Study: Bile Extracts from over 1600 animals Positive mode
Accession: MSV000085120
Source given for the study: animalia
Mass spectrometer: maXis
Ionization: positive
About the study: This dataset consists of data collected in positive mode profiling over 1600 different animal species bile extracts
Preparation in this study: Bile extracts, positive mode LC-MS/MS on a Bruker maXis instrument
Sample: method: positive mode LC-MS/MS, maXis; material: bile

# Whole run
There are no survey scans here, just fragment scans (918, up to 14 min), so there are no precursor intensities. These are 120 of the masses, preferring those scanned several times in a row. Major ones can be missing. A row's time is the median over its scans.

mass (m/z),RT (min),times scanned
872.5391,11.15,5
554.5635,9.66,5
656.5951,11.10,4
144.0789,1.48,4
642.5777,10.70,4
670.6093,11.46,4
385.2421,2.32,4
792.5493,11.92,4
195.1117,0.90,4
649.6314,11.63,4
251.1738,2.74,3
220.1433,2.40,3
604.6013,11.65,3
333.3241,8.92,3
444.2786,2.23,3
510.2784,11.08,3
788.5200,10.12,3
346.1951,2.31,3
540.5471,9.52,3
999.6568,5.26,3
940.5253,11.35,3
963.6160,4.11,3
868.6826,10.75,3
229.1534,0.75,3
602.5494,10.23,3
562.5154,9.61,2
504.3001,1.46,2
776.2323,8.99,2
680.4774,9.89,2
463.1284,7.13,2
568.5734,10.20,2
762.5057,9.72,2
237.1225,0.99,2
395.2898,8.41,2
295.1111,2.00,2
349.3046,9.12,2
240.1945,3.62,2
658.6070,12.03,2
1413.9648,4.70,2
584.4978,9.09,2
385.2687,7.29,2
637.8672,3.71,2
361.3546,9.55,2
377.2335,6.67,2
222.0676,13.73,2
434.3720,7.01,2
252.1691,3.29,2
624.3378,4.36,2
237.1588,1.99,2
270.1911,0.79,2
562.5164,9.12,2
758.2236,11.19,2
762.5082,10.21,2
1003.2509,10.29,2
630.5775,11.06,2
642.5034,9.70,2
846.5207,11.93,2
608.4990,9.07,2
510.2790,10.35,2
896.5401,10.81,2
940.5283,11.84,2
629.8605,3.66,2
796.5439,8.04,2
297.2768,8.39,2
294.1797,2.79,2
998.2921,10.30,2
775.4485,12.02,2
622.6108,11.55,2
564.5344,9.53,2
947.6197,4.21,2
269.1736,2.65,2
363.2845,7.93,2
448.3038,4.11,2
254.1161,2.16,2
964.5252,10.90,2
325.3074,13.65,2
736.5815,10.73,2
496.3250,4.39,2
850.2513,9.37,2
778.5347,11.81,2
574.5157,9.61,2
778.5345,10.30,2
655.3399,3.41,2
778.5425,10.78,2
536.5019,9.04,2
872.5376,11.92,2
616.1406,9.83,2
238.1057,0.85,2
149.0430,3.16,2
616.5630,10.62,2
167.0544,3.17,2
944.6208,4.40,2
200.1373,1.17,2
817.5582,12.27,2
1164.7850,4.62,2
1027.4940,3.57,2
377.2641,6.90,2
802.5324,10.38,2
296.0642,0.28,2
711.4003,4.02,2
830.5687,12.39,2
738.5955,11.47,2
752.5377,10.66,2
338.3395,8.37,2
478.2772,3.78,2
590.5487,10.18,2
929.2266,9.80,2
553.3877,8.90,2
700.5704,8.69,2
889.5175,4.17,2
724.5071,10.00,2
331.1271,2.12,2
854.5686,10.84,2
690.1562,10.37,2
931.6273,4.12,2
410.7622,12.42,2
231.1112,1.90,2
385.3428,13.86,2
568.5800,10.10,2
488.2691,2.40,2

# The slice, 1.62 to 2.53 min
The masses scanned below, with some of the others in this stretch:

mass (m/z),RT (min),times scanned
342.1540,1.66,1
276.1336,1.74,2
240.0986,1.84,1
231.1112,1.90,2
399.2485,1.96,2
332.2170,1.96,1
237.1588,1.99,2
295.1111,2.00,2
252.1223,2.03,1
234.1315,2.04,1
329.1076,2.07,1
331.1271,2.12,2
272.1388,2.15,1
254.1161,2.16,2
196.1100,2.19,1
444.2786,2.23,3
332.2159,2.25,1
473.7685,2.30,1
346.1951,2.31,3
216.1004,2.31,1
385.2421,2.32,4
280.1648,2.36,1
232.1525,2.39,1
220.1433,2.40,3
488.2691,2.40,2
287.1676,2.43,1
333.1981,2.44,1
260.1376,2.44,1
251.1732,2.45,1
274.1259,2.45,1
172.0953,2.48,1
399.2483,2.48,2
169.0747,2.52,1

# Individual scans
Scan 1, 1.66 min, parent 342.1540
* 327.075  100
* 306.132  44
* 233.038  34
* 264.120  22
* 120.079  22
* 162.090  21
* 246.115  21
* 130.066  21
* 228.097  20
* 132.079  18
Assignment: Losses from the precursor: 2 H2O to 306.132, C6H12O6 to 162.090. By mass alone: 132.079 C9H10N+, 120.079 C8H10N+. No formula scored well. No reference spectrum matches.

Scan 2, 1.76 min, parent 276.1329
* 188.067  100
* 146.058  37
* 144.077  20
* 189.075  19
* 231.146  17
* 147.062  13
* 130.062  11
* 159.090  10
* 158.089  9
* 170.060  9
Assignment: Ion formula C14H18N3O3+; adduct and structure open. This scan alone may not settle the call. Much of the strong signal is not assigned to this ion.

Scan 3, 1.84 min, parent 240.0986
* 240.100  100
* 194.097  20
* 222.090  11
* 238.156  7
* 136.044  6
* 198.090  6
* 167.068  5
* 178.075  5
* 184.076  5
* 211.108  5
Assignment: No formula scored well. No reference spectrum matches.

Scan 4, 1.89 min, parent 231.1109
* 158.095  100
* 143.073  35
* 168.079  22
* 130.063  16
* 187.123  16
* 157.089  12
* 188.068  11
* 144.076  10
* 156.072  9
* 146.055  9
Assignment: Tentatively Tetrahydroharman-3-carboxylic acid, CC1NC(C(=O)O)Cc2c1[nH]c1ccccc21 (C13H14N2O2, [M+H]+). Class: Harmala alkaloids.
Peak assignments: 130.063: C9H8N+ | 143.073: C10H9N+• | 158.095: C11H12N+ (C2H3NO2 lost) | 168.079: C12H10N+ (CH5NO2 lost) | 188.068: C11H10NO2+ (C2H5N lost)
Possible structures for C13H14N2O2 [M+H]+ (probability): Tetrahydroharman-3-carboxylic acid, CC1NC(C(=O)O)Cc2c1[nH]c1ccccc21, p=70% | CC1c2c([nH]c3ccccc23)CNC1C(=O)O, p=4% | other, p=26%

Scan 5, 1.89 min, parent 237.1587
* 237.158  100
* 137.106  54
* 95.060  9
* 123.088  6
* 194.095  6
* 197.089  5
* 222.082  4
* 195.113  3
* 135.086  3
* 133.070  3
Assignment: C13H21N2O2+; most likely C13H20N2O2 as [M+H]+. No structure assigned.
Peak assignments: 95.060: C5H7N2+ | 137.106: C8H13N2+ | 237.158: precursor

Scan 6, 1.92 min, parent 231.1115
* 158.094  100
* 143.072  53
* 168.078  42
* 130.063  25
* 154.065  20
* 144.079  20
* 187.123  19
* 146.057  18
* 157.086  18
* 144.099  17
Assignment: Ion formula C13H15N2O2+; adduct and structure open. This scan alone may not settle the call. Much of the strong signal is not assigned to this ion.

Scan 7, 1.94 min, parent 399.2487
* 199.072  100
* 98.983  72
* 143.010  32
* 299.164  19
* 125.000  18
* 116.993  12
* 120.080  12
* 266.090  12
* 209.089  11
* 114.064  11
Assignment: By mass alone: 120.080 C8H10N+, 114.064 C4H8N3O+. No formula scored well. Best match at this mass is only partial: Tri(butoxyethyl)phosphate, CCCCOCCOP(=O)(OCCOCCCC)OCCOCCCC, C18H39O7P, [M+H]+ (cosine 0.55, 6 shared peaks).

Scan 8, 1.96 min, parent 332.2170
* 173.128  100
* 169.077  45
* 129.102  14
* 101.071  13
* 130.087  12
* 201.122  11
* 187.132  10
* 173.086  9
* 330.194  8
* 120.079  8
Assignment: Ion formula probably C15H30N3O5+.

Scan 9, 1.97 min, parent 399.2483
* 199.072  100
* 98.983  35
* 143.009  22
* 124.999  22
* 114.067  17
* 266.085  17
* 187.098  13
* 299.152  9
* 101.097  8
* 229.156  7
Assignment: Tentatively Tri(butoxyethyl)phosphate, CCCCOCCOP(=O)(OCCOCCCC)OCCOCCCC (C18H39O7P, [M+H]+). Class: Organic phosphoric acids and derivatives.
Peak assignments: 98.983: H4O4P+ | 124.999: C2H6O4P+ | 143.009: C2H8O5P+ | 199.072: C6H16O5P+
Possible structures for C18H39O7P [M+H]+ (probability): Tri(butoxyethyl)phosphate, CCCCOCCOP(=O)(OCCOCCCC)OCCOCCCC, p=56% | tris[1-(2-methylpropoxy)ethyl] phosphate, CC(C)COC(C)OP(=O)(OC(C)OCC(C)C)OC(C)OCC(C)C, p=6% | tris(pentoxymethyl) phosphate, CCCCCOCOP(=O)(OCOCCCCC)OCOCCCCC, p=3% | other, p=35%

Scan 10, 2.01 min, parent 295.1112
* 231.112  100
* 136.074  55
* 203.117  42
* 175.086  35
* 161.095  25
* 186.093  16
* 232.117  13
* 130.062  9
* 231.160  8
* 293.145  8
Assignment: No formula scored well. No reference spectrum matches.

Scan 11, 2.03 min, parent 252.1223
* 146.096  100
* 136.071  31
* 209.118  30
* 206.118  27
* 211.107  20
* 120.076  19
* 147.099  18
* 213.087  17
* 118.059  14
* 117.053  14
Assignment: By mass alone: 146.096 C10H12N+, 117.053 C5H9O3+. No formula scored well. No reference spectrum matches.

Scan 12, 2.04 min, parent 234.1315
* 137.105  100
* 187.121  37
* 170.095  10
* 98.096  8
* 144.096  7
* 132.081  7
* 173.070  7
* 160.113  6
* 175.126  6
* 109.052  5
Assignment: By mass alone: 137.105 C8H13N2+, 98.096 C6H12N+. No formula scored well. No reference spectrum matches.

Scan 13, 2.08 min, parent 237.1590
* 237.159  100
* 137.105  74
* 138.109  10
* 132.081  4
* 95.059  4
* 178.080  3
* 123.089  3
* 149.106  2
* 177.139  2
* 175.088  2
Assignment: C13H21N2O2+; most likely C13H20N2O2 as [M+H]+. No structure assigned.
Peak assignments: 95.059: C5H7N2+ | 132.081: C9H10N+ | 137.105: C8H13N2+ | 237.159: precursor

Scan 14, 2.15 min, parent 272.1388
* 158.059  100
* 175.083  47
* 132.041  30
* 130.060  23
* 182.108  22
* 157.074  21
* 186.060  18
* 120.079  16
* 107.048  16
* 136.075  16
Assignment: By mass alone: 157.074 C10H9N2+, 136.075 C8H10NO+. No formula scored well. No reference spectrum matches.

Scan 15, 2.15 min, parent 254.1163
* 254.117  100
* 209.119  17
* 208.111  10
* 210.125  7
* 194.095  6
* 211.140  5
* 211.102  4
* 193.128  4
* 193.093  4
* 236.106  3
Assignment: C16H16NO2+; most likely C16H15NO2 as [M+H]+. No structure assigned.

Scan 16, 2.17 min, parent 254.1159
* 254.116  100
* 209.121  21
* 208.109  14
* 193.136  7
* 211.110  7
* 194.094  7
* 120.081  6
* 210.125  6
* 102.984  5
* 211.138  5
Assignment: C16H16NO2+; most likely C16H15NO2 as [M+H]+. No structure assigned.

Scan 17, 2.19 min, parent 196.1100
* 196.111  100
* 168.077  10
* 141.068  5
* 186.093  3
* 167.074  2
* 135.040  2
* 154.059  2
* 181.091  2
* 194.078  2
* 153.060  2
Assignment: Ion formula probably C14H14N+. This spectrum alone may not be enough to confirm it.

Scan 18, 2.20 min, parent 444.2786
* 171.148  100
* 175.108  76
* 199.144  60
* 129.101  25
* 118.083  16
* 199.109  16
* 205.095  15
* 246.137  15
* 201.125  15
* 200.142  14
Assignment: By mass alone: 171.148 C9H19N2O+. No formula scored well. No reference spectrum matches.

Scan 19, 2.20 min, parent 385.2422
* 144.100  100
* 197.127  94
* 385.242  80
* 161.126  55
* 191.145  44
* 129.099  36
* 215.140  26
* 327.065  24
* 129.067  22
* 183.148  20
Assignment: Ion formula probably C18H33N4O5+. This spectrum alone may not be enough to confirm it.
Peak assignments: 144.100: C7H14NO2+ | 183.148: C10H19N2O+ | 197.127: C10H17N2O2+ | 215.140: C15H19O+ | 385.242: precursor

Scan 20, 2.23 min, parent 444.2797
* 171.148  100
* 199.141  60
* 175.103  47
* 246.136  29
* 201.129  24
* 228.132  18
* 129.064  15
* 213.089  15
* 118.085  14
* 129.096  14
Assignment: By mass alone: 171.148 C9H19N2O+, 118.085 C5H12NO2+. No formula scored well. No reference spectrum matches.

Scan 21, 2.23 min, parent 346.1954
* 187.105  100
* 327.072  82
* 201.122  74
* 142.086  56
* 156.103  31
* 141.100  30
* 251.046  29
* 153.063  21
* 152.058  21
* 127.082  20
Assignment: C15H28N3O6+; most likely C15H27N3O6 as [M+H]+. No structure assigned. This scan alone may not settle the call.
Peak assignments: 141.100: C7H13N2O+ | 142.086: C7H12NO2+ | 187.105: C8H15N2O3+ | 201.122: C9H17N2O3+

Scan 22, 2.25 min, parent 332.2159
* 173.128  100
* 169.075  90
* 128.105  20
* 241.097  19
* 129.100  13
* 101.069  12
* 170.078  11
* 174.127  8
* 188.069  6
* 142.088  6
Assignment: Ion formula probably C15H30N3O5+.
Peak assignments: 101.069: C4H9N2O+ | 128.105: C7H14NO+ | 129.100: C6H13N2O+ | 169.075: C11H9N2+ | 173.128: C8H17N2O2+ | 174.127: C12H16N+
Possible structures for C15H29N3O5 [M+H]+ (probability): Thr-Val-Leu, CC(C)CC(NC(=O)C(NC(=O)C(N)C(C)O)C(C)C)C(=O)O, p=14% | Ser-Ile-Ile, CCC(C)C(NC(=O)C(NC(=O)C(N)CO)C(C)CC)C(=O)O, p=6% | Thr-Val-Ile, CCC(C)C(NC(=O)C(NC(=O)C(N)C(C)O)C(C)C)C(=O)O, p=5% | Ser-Leu-Leu, CC(C)CC(NC(=O)C(CC(C)C)NC(=O)C(N)CO)C(=O)O, p=4% | other, p=71%

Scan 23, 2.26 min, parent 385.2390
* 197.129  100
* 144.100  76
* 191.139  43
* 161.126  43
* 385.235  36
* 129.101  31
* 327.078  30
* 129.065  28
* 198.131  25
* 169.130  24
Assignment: By mass alone: 129.065 C5H9N2O2+. No formula scored well. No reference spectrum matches.

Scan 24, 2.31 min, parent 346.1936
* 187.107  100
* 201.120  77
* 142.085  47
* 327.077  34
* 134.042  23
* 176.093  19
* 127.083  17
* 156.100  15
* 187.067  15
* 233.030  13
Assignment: No formula scored well. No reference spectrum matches.

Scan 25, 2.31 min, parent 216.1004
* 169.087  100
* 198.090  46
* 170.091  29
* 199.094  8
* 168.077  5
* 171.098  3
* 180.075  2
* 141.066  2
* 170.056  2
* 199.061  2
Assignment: Ion formula probably C13H14NO2+. This spectrum alone may not be enough to confirm it.
Peak assignments: 169.087: C12H11N+• | 198.090: C13H12NO+ (H2O lost)

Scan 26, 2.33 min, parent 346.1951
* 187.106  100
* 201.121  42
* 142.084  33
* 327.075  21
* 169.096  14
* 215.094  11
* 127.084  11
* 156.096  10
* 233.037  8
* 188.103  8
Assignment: C15H28N3O6+; most likely C15H27N3O6 as [M+H]+. No structure assigned. This scan alone may not settle the call.
Peak assignments: 169.096: C8H13N2O2+ | 187.106: C8H15N2O3+ | 201.121: C9H17N2O3+

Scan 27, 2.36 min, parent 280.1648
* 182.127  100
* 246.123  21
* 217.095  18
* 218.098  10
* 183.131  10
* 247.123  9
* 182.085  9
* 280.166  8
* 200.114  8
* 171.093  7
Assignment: Formula candidates: C14H22N3O3+ 0.11. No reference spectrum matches.

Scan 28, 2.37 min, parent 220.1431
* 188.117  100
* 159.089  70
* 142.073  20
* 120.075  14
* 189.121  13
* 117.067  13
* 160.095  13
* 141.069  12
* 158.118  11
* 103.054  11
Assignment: C12H18N3O+; most likely C12H17N3O as [M+H]+. No structure assigned. Much of the strong signal is not assigned to this ion.

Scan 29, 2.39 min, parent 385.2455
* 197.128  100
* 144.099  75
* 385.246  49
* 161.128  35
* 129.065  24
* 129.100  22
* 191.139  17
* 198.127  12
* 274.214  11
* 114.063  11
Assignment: C18H33N4O5+; most likely C18H32N4O5 as [M+H]+. No structure assigned. This scan alone may not settle the call.
Peak assignments: 129.065: C5H9N2O2+ | 129.100: C6H13N2O+ | 161.128: C7H17N2O2+ | 191.139: C8H19N2O3+ | 197.128: C10H17N2O2+ | 198.127: C14H16N+ | 274.214: C16H26N4+• | 385.246: precursor

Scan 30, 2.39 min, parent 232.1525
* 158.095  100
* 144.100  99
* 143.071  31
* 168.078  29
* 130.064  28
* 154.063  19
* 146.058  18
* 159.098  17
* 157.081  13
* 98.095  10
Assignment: Ion formula probably C11H22NO4+.

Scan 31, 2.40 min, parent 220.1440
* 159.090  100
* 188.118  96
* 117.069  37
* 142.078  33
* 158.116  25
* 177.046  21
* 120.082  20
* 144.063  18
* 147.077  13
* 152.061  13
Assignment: Ion formula probably C12H18N3O+.

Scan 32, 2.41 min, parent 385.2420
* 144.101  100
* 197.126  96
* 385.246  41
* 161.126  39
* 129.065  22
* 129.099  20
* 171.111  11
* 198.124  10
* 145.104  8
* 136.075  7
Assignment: C18H33N4O5+; most likely C18H32N4O5 as [M+H]+. No structure assigned.
Peak assignments: 129.065: C5H9N2O2+ | 136.075: C8H10NO+ | 144.101: C7H14NO2+ | 161.126: C7H17N2O2+ | 171.111: C8H15N2O2+ | 197.126: C10H17N2O2+ | 385.246: precursor

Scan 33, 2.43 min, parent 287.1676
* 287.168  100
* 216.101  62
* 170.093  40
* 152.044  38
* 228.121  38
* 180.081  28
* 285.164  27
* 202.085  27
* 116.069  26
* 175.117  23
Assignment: By mass alone: 116.069 C5H10NO2+. No formula scored well. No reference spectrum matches.

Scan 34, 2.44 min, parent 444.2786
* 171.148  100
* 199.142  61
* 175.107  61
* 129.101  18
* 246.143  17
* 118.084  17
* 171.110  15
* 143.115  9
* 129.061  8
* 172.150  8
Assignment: C20H38N5O6+; most likely C20H37N5O6 as [M+H]+. No structure assigned.
Peak assignments: 129.101: C6H13N2O+ | 171.110: C8H15N2O2+ | 171.148: C9H19N2O+ | 175.107: C7H15N2O3+ | 199.142: C10H19N2O2+ | 246.143: C10H20N3O4+
Possible structures for C20H37N5O6 [M+H]+ (probability): CC(NC(=O)C(NC(=O)C(N)C(C)C)C(C)C)C(=O)NCC(=O)NC(C(=O)O)C(C)C (in silico), p=19% | other, p=81%

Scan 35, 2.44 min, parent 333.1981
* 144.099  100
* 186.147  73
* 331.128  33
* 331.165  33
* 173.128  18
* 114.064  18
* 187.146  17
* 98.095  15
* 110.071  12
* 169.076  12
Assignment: By mass alone: 98.095 C6H12N+. No formula scored well. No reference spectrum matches.

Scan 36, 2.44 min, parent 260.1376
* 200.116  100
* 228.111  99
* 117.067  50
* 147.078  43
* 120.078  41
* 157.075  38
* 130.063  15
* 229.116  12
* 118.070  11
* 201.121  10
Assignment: Losses from the precursor: CH4O to 228.111, C2H4O2 to 200.116. By mass alone: 157.075 C10H9N2+, 130.063 C9H8N+. No formula scored well. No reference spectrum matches.

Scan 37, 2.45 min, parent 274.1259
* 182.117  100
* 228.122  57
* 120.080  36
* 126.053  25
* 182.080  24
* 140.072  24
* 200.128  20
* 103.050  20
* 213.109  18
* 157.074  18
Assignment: By mass alone: 120.080 C8H10N+. Formula candidates: C12H20NO6+ 0.42. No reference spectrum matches.

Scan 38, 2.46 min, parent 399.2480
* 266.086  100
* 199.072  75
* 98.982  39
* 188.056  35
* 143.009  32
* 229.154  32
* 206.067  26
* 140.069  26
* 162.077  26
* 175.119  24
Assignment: No formula scored well. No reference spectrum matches.

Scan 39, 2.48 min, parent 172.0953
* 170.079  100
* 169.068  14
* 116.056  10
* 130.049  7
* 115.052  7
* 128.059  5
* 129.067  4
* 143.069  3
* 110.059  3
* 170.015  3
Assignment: By mass alone: 130.049 C5H8NO3+. Formula candidates: C8H14NO3+ 0.47. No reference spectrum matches.

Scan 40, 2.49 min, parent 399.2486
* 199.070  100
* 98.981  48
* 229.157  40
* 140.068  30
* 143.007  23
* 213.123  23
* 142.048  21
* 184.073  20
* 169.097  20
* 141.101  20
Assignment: No formula scored well. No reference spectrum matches.

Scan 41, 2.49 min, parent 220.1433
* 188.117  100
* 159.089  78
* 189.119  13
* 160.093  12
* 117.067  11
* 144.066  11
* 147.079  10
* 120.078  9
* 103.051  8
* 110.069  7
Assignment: C12H18N3O+; most likely C12H17N3O as [M+H]+. No structure assigned. This scan alone may not settle the call.
Peak assignments: 147.079: C10H11O+ (C2H7N3 lost) | 159.089: C10H11N2+ (C2H7NO lost) | 188.117: C11H14N3+ (CH4O lost)

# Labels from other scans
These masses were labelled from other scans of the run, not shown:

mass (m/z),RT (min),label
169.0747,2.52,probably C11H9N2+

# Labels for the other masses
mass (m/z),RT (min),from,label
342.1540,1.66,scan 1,unassigned
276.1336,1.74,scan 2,probably C14H18N3O3+ (the spectrum may be mixed)
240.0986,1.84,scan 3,unassigned
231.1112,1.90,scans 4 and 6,"tentatively Tetrahydroharman-3-carboxylic acid, C13H14N2O2 [M+H]+"
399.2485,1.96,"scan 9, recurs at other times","tentatively Tri(butoxyethyl)phosphate, C18H39O7P [M+H]+, usually a lab contaminant (perhaps background, or a peak's tail)"
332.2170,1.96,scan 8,tentatively C15H30N3O5+
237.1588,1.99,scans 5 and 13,probably C13H20N2O2 [M+H]+
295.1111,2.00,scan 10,unassigned
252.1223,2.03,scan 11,unassigned
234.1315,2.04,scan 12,unassigned
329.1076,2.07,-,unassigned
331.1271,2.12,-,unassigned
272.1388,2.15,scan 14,unassigned
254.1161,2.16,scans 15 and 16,probably C16H15NO2 [M+H]+
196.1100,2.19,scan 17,tentatively C14H14N+
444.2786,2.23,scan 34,probably C20H37N5O6 [M+H]+
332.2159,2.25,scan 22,tentatively C15H30N3O5+
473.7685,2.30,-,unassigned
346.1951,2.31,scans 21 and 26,probably C15H27N3O6 [M+H]+
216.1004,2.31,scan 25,tentatively C13H14NO2+
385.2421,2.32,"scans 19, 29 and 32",probably C18H32N4O5 [M+H]+
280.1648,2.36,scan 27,unassigned
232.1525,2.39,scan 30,tentatively C11H22NO4+
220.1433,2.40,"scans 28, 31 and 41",probably C12H17N3O [M+H]+ (the spectrum may be mixed)
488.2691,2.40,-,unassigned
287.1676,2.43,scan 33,unassigned
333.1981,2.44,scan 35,unassigned
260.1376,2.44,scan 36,unassigned
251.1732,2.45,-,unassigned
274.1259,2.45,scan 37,unassigned
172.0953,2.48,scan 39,unassigned
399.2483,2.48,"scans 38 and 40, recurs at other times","unassigned (perhaps background, or a peak's tail)"